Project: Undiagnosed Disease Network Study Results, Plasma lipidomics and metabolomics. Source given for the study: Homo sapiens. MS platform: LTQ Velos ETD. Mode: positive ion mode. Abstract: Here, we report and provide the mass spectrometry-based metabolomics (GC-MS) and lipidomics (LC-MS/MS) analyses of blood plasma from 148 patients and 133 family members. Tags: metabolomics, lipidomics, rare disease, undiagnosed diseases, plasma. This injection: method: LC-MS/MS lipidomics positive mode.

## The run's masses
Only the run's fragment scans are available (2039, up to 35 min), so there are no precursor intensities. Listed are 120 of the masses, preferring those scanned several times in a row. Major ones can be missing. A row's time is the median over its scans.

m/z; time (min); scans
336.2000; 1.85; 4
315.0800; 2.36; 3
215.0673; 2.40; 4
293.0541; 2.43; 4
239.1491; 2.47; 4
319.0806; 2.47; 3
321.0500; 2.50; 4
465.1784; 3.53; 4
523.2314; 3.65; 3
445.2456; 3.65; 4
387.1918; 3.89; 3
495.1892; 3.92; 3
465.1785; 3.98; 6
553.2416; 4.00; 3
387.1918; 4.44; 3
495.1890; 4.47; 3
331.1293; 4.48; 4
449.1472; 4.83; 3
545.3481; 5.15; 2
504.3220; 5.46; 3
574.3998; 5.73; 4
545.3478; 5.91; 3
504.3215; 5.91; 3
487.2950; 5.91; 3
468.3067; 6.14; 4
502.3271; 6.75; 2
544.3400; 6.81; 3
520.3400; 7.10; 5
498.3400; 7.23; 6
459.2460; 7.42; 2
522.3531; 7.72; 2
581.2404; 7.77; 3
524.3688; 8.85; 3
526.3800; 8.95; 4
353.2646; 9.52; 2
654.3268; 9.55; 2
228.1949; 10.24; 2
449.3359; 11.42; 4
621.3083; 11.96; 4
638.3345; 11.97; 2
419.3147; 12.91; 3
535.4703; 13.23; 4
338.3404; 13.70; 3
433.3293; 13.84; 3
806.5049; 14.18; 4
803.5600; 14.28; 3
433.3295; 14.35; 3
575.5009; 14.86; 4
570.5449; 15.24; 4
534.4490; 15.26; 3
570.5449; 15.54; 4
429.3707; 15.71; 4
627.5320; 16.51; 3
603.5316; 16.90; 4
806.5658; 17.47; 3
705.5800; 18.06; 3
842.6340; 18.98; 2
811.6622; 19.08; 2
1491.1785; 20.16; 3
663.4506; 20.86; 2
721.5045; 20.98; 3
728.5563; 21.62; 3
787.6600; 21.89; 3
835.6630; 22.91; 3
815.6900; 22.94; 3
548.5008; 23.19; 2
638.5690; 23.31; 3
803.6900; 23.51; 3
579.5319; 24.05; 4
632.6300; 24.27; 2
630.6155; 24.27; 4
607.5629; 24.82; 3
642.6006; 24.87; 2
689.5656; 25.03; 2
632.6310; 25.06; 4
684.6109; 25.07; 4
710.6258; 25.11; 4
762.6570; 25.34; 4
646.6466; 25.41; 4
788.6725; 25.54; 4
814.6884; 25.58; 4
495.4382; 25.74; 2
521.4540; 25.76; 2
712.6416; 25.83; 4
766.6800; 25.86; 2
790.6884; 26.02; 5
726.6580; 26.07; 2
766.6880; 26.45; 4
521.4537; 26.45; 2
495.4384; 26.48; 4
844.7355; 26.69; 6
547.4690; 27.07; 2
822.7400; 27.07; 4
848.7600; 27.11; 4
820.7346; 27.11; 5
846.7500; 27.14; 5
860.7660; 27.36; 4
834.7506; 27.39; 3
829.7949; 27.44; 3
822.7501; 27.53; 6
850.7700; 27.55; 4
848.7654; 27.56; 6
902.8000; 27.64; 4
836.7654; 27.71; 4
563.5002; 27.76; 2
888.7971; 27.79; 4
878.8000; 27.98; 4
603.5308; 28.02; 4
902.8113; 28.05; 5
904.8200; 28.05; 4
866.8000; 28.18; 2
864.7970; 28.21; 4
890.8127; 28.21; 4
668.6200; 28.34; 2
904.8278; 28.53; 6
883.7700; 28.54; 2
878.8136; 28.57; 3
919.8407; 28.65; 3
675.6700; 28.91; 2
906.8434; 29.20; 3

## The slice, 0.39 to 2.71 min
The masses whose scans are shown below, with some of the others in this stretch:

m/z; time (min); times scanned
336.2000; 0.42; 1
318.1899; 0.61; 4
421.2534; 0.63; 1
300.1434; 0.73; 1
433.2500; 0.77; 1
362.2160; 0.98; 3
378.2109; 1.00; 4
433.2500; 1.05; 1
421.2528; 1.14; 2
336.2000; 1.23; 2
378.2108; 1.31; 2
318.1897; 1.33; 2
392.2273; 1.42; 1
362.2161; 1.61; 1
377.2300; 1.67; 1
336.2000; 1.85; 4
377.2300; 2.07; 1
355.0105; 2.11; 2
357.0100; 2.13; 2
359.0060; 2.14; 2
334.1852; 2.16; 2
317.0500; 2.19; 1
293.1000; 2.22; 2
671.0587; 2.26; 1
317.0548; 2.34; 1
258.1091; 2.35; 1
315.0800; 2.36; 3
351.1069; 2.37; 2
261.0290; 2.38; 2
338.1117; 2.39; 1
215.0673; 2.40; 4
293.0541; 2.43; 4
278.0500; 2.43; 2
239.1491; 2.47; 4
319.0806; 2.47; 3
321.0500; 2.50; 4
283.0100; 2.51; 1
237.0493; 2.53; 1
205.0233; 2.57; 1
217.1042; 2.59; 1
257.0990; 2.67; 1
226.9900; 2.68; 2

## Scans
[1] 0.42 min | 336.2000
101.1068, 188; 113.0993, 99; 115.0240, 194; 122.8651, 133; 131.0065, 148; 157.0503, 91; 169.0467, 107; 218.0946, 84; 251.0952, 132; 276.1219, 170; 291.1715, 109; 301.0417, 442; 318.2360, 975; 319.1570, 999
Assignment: Tentative composition C15H30NO7+. Another ion of the same compound would help confirm this. Much of the strong signal is not assigned to this ion.

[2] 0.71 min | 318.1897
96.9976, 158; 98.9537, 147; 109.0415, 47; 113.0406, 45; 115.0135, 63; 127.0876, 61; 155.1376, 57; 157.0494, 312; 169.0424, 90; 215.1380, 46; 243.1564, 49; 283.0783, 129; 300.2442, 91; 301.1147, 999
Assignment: The ion is C15H28NO6+. This scan alone may not settle the call. Much of the strong signal is not assigned to this ion.

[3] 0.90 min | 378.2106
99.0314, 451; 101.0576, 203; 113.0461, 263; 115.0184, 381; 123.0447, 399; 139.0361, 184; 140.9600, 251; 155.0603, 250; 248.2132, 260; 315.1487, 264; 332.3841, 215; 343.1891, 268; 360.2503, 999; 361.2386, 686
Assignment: Fragments with one fitting formula: 155.0603 C10H7N2+. No formula scored well. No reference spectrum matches.

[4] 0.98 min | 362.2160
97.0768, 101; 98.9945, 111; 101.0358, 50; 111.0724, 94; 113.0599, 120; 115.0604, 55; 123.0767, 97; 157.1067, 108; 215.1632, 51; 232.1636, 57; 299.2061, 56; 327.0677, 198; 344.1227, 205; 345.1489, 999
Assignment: The ion is C17H32NO7+. This scan alone may not settle the call. Much of the strong signal is not assigned to this ion.

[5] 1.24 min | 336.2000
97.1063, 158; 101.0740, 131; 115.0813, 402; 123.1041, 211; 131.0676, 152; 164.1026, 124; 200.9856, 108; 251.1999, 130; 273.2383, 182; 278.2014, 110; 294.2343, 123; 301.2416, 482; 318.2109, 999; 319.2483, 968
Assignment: Tentative composition C15H30NO7+. Another ion of the same compound would help confirm this. Much of the strong signal is not assigned to this ion.

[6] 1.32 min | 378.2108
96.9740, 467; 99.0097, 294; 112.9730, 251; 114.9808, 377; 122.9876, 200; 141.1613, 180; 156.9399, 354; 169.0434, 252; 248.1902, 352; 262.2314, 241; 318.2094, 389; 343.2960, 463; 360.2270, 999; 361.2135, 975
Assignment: Tentative composition C17H32NO8+. This scan alone may not settle the call. Much of the strong signal is not assigned to this ion.

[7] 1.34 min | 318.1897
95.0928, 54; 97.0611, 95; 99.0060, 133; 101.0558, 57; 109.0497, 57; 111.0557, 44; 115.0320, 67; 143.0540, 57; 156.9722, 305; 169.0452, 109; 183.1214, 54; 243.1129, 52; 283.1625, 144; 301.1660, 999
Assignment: The ion is C15H28NO6+. This scan alone may not settle the call.

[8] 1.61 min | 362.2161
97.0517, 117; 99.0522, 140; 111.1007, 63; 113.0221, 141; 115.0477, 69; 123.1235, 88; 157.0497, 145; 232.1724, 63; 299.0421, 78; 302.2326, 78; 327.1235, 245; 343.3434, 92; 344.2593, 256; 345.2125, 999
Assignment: The ion is C17H32NO7+. This scan alone may not settle the call.

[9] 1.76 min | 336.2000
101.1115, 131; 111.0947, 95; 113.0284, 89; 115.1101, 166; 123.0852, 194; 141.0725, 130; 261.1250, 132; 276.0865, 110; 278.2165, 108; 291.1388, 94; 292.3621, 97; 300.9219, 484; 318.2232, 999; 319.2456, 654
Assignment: The ion is C15H30NO7+. Another ion of the same compound would help confirm this. Much of the strong signal is not assigned to this ion.

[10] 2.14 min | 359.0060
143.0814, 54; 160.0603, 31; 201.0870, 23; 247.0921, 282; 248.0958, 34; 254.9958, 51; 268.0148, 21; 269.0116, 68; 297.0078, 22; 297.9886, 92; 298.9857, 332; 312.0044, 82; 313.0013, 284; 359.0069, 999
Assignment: Losses from the precursor: CH2O2 to 313.0013, C2H4O2 to 298.9857. Fragments with one fitting formula: 143.0814 C6H11N2O2+. No formula scored well. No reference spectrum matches.

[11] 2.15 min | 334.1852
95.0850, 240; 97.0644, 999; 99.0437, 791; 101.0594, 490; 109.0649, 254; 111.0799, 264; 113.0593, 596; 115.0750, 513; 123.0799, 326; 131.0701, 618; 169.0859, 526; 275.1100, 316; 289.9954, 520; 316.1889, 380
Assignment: C15H28NO7+; most likely C15H24O7 as [M+NH4]+. No structure assigned. This scan alone may not settle the call.
Annotated peaks:
169.0859 = C9H13O3+
131.0701 = C6H11O3+
123.0799 = C8H11O+
115.0750 = C6H11O2+
113.0593 = C6H9O2+
111.0799 = C7H11O+
109.0649 = C7H9O+
101.0594 = C5H9O2+
99.0437 = C5H7O2+
97.0644 = C6H9O+
95.0850 = C7H11+

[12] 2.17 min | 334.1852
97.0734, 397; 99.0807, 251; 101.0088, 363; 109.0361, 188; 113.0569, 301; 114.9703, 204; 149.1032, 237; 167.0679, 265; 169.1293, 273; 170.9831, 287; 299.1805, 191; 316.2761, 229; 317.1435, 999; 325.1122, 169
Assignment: Tentative composition C15H28NO7+. This scan alone may not settle the call. Much of the strong signal is not assigned to this ion.

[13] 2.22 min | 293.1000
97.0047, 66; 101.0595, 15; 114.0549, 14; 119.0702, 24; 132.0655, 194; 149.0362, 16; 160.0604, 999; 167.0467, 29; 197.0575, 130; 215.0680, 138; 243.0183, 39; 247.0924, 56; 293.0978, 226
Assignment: Fragments with one fitting formula: 160.0604 C6H10NO4+, 132.0655 C5H10NO3+. No formula scored well. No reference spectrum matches.

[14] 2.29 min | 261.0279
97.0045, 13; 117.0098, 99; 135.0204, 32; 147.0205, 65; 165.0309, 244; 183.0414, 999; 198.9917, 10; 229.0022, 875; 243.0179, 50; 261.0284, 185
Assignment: Likely metal adduct ion.

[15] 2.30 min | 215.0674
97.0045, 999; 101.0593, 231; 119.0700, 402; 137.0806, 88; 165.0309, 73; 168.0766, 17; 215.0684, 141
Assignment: Tentative composition C6H16O6P+. Likely class: Organic phosphonic acids and derivatives.
Annotated peaks:
215.0684 = C6H16O6P+ precursor
165.0309 = C5H10O4P+
119.0700 = C5H11O3+
101.0593 = C5H9O2+
97.0045 = CH6O3P+

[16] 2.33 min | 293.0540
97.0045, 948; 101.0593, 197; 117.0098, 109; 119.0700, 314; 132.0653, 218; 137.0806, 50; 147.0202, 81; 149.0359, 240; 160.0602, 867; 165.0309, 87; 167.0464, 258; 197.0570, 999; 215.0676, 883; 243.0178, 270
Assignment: Likely inorganic or metal-containing ion. This scan alone may not settle the call.

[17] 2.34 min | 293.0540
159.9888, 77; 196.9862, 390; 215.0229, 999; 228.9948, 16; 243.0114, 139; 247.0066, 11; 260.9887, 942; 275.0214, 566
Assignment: Likely inorganic or metal-containing ion. This scan alone may not settle the call.

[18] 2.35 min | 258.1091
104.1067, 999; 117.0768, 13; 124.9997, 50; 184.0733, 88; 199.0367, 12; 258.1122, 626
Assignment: Ranked ion formulas (unconfirmed): C8H21NO6P+, score 0.57; C10H21KNO4+, score 0.13. Under C8H21NO6P+: fragments: 184.0733 C5H15NO4P+, 124.9997 C2H6O4P+, 104.1067 C5H14NO+. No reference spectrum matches.

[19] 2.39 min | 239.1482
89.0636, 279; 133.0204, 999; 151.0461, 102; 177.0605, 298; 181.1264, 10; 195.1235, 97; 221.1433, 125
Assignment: The ion is C10H23O6+. This scan alone may not settle the call. Much of the strong signal is not assigned to this ion.

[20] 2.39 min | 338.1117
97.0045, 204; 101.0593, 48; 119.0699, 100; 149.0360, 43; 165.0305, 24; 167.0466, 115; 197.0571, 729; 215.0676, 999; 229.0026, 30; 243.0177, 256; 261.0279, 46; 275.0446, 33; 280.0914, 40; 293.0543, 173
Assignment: Losses from the precursor: C2H7N to 293.0543. Fragments with one fitting formula: 119.0699 C5H11O3+. Ranked ion formulas (unconfirmed): C14H22NNaO5P+, score 0.08. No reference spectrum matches.

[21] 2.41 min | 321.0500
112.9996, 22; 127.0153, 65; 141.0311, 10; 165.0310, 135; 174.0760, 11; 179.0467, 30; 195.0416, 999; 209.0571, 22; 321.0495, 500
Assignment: Ranked ion formulas (unconfirmed): C12H14N2NaO5S+, score 0.12. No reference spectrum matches.

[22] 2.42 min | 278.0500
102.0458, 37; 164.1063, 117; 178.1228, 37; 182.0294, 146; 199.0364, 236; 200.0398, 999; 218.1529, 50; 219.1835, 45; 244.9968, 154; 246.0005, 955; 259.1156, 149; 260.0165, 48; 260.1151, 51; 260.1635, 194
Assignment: Ranked ion formulas (unconfirmed): C9H12NO9+, score 0.09. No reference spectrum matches.

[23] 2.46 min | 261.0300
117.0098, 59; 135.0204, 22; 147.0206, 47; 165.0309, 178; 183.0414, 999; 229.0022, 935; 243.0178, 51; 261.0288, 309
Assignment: Likely metal adduct ion.

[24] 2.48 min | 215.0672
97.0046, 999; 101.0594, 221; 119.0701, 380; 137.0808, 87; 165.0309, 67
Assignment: Tentative composition C6H16O6P+. Likely class: Organic phosphonic acids and derivatives.
Annotated peaks:
165.0309 = C5H10O4P+
119.0701 = C5H11O3+
101.0594 = C5H9O2+
97.0046 = CH6O3P+

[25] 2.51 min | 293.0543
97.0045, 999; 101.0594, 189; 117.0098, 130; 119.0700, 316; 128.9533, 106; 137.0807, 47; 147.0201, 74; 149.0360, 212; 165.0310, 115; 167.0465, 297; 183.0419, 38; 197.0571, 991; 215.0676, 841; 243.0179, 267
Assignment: Likely inorganic or metal-containing ion. This scan alone may not settle the call.

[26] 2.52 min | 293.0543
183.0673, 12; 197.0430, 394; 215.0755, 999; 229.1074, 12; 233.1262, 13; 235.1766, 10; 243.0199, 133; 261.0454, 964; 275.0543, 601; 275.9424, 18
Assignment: Likely inorganic or metal-containing ion. This scan alone may not settle the call.

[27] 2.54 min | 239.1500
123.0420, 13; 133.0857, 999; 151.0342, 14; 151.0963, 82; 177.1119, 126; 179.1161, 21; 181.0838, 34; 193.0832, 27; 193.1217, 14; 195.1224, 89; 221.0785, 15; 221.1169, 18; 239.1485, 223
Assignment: Tentatively pentaethylene glycol, OCCOCCOCCOCCOCCO or a related isomer (C10H22O6, [M+H]+).
Chance of each structure for C10H22O6 [M+H]+:
37% pentaethylene glycol, OCCOCCOCCOCCOCCO
63% other
Annotated peaks:
239.1485 = C10H23O6+ precursor
195.1224 = C8H19O5+
177.1119 = C8H17O4+
151.0963 = C6H15O4+
133.0857 = C6H13O3+

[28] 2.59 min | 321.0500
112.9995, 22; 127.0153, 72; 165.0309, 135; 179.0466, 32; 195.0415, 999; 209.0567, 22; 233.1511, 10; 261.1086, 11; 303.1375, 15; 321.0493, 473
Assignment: Ranked ion formulas (unconfirmed): C12H14N2NaO5S+, score 0.11. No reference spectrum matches.

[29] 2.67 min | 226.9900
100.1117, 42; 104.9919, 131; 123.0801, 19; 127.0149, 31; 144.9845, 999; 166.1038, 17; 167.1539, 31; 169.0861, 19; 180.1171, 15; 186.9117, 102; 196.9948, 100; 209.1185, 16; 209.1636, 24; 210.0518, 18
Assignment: Likely inorganic or metal-containing ion.

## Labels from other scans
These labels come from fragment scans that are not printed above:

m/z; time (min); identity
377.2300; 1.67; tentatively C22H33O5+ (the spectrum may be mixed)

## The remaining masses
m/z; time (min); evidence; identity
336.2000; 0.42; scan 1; tentatively C15H30NO7+ (the spectrum may be mixed)
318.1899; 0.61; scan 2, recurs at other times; probably C15H28NO6+ (the spectrum may be mixed) (perhaps background, or a peak's tail)
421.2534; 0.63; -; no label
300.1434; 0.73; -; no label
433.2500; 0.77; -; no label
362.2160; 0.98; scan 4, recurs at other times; probably C17H32NO7+ (the spectrum may be mixed) (perhaps background, or a peak's tail)
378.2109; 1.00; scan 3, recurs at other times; no label (perhaps background, or a peak's tail)
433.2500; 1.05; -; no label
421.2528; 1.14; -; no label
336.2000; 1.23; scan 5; tentatively C15H30NO7+ (the spectrum may be mixed)
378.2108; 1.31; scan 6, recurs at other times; tentatively C17H32NO8+ (the spectrum may be mixed) (perhaps background, or a peak's tail)
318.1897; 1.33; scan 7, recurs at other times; probably C15H28NO6+ (perhaps background, or a peak's tail)
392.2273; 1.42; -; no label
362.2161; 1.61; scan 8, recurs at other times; probably C17H32NO7+ (perhaps background, or a peak's tail)
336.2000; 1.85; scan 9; probably C15H30NO7+ (the spectrum may be mixed)
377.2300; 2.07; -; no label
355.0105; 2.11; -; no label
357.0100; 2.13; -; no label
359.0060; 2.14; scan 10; no label
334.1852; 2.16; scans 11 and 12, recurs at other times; probably C15H24O7 [M+NH4]+ (perhaps background, or a peak's tail)
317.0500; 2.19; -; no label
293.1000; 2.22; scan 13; no label
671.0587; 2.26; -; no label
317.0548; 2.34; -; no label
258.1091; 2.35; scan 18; no label
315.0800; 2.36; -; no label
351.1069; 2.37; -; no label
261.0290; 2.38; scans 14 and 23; probably a metal adduct ion
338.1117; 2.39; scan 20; no label
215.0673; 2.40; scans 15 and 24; tentatively C6H16O6P+
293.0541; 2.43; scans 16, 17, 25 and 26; probably an inorganic or metal-containing ion
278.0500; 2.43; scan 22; no label
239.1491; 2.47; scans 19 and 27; tentatively pentaethylene glycol or an isomer, C10H22O6 [M+H]+, usually a lab contaminant
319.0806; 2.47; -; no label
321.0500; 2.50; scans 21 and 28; no label
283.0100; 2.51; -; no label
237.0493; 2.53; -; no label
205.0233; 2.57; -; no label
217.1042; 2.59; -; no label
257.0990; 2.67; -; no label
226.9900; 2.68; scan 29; probably an inorganic or metal-containing ion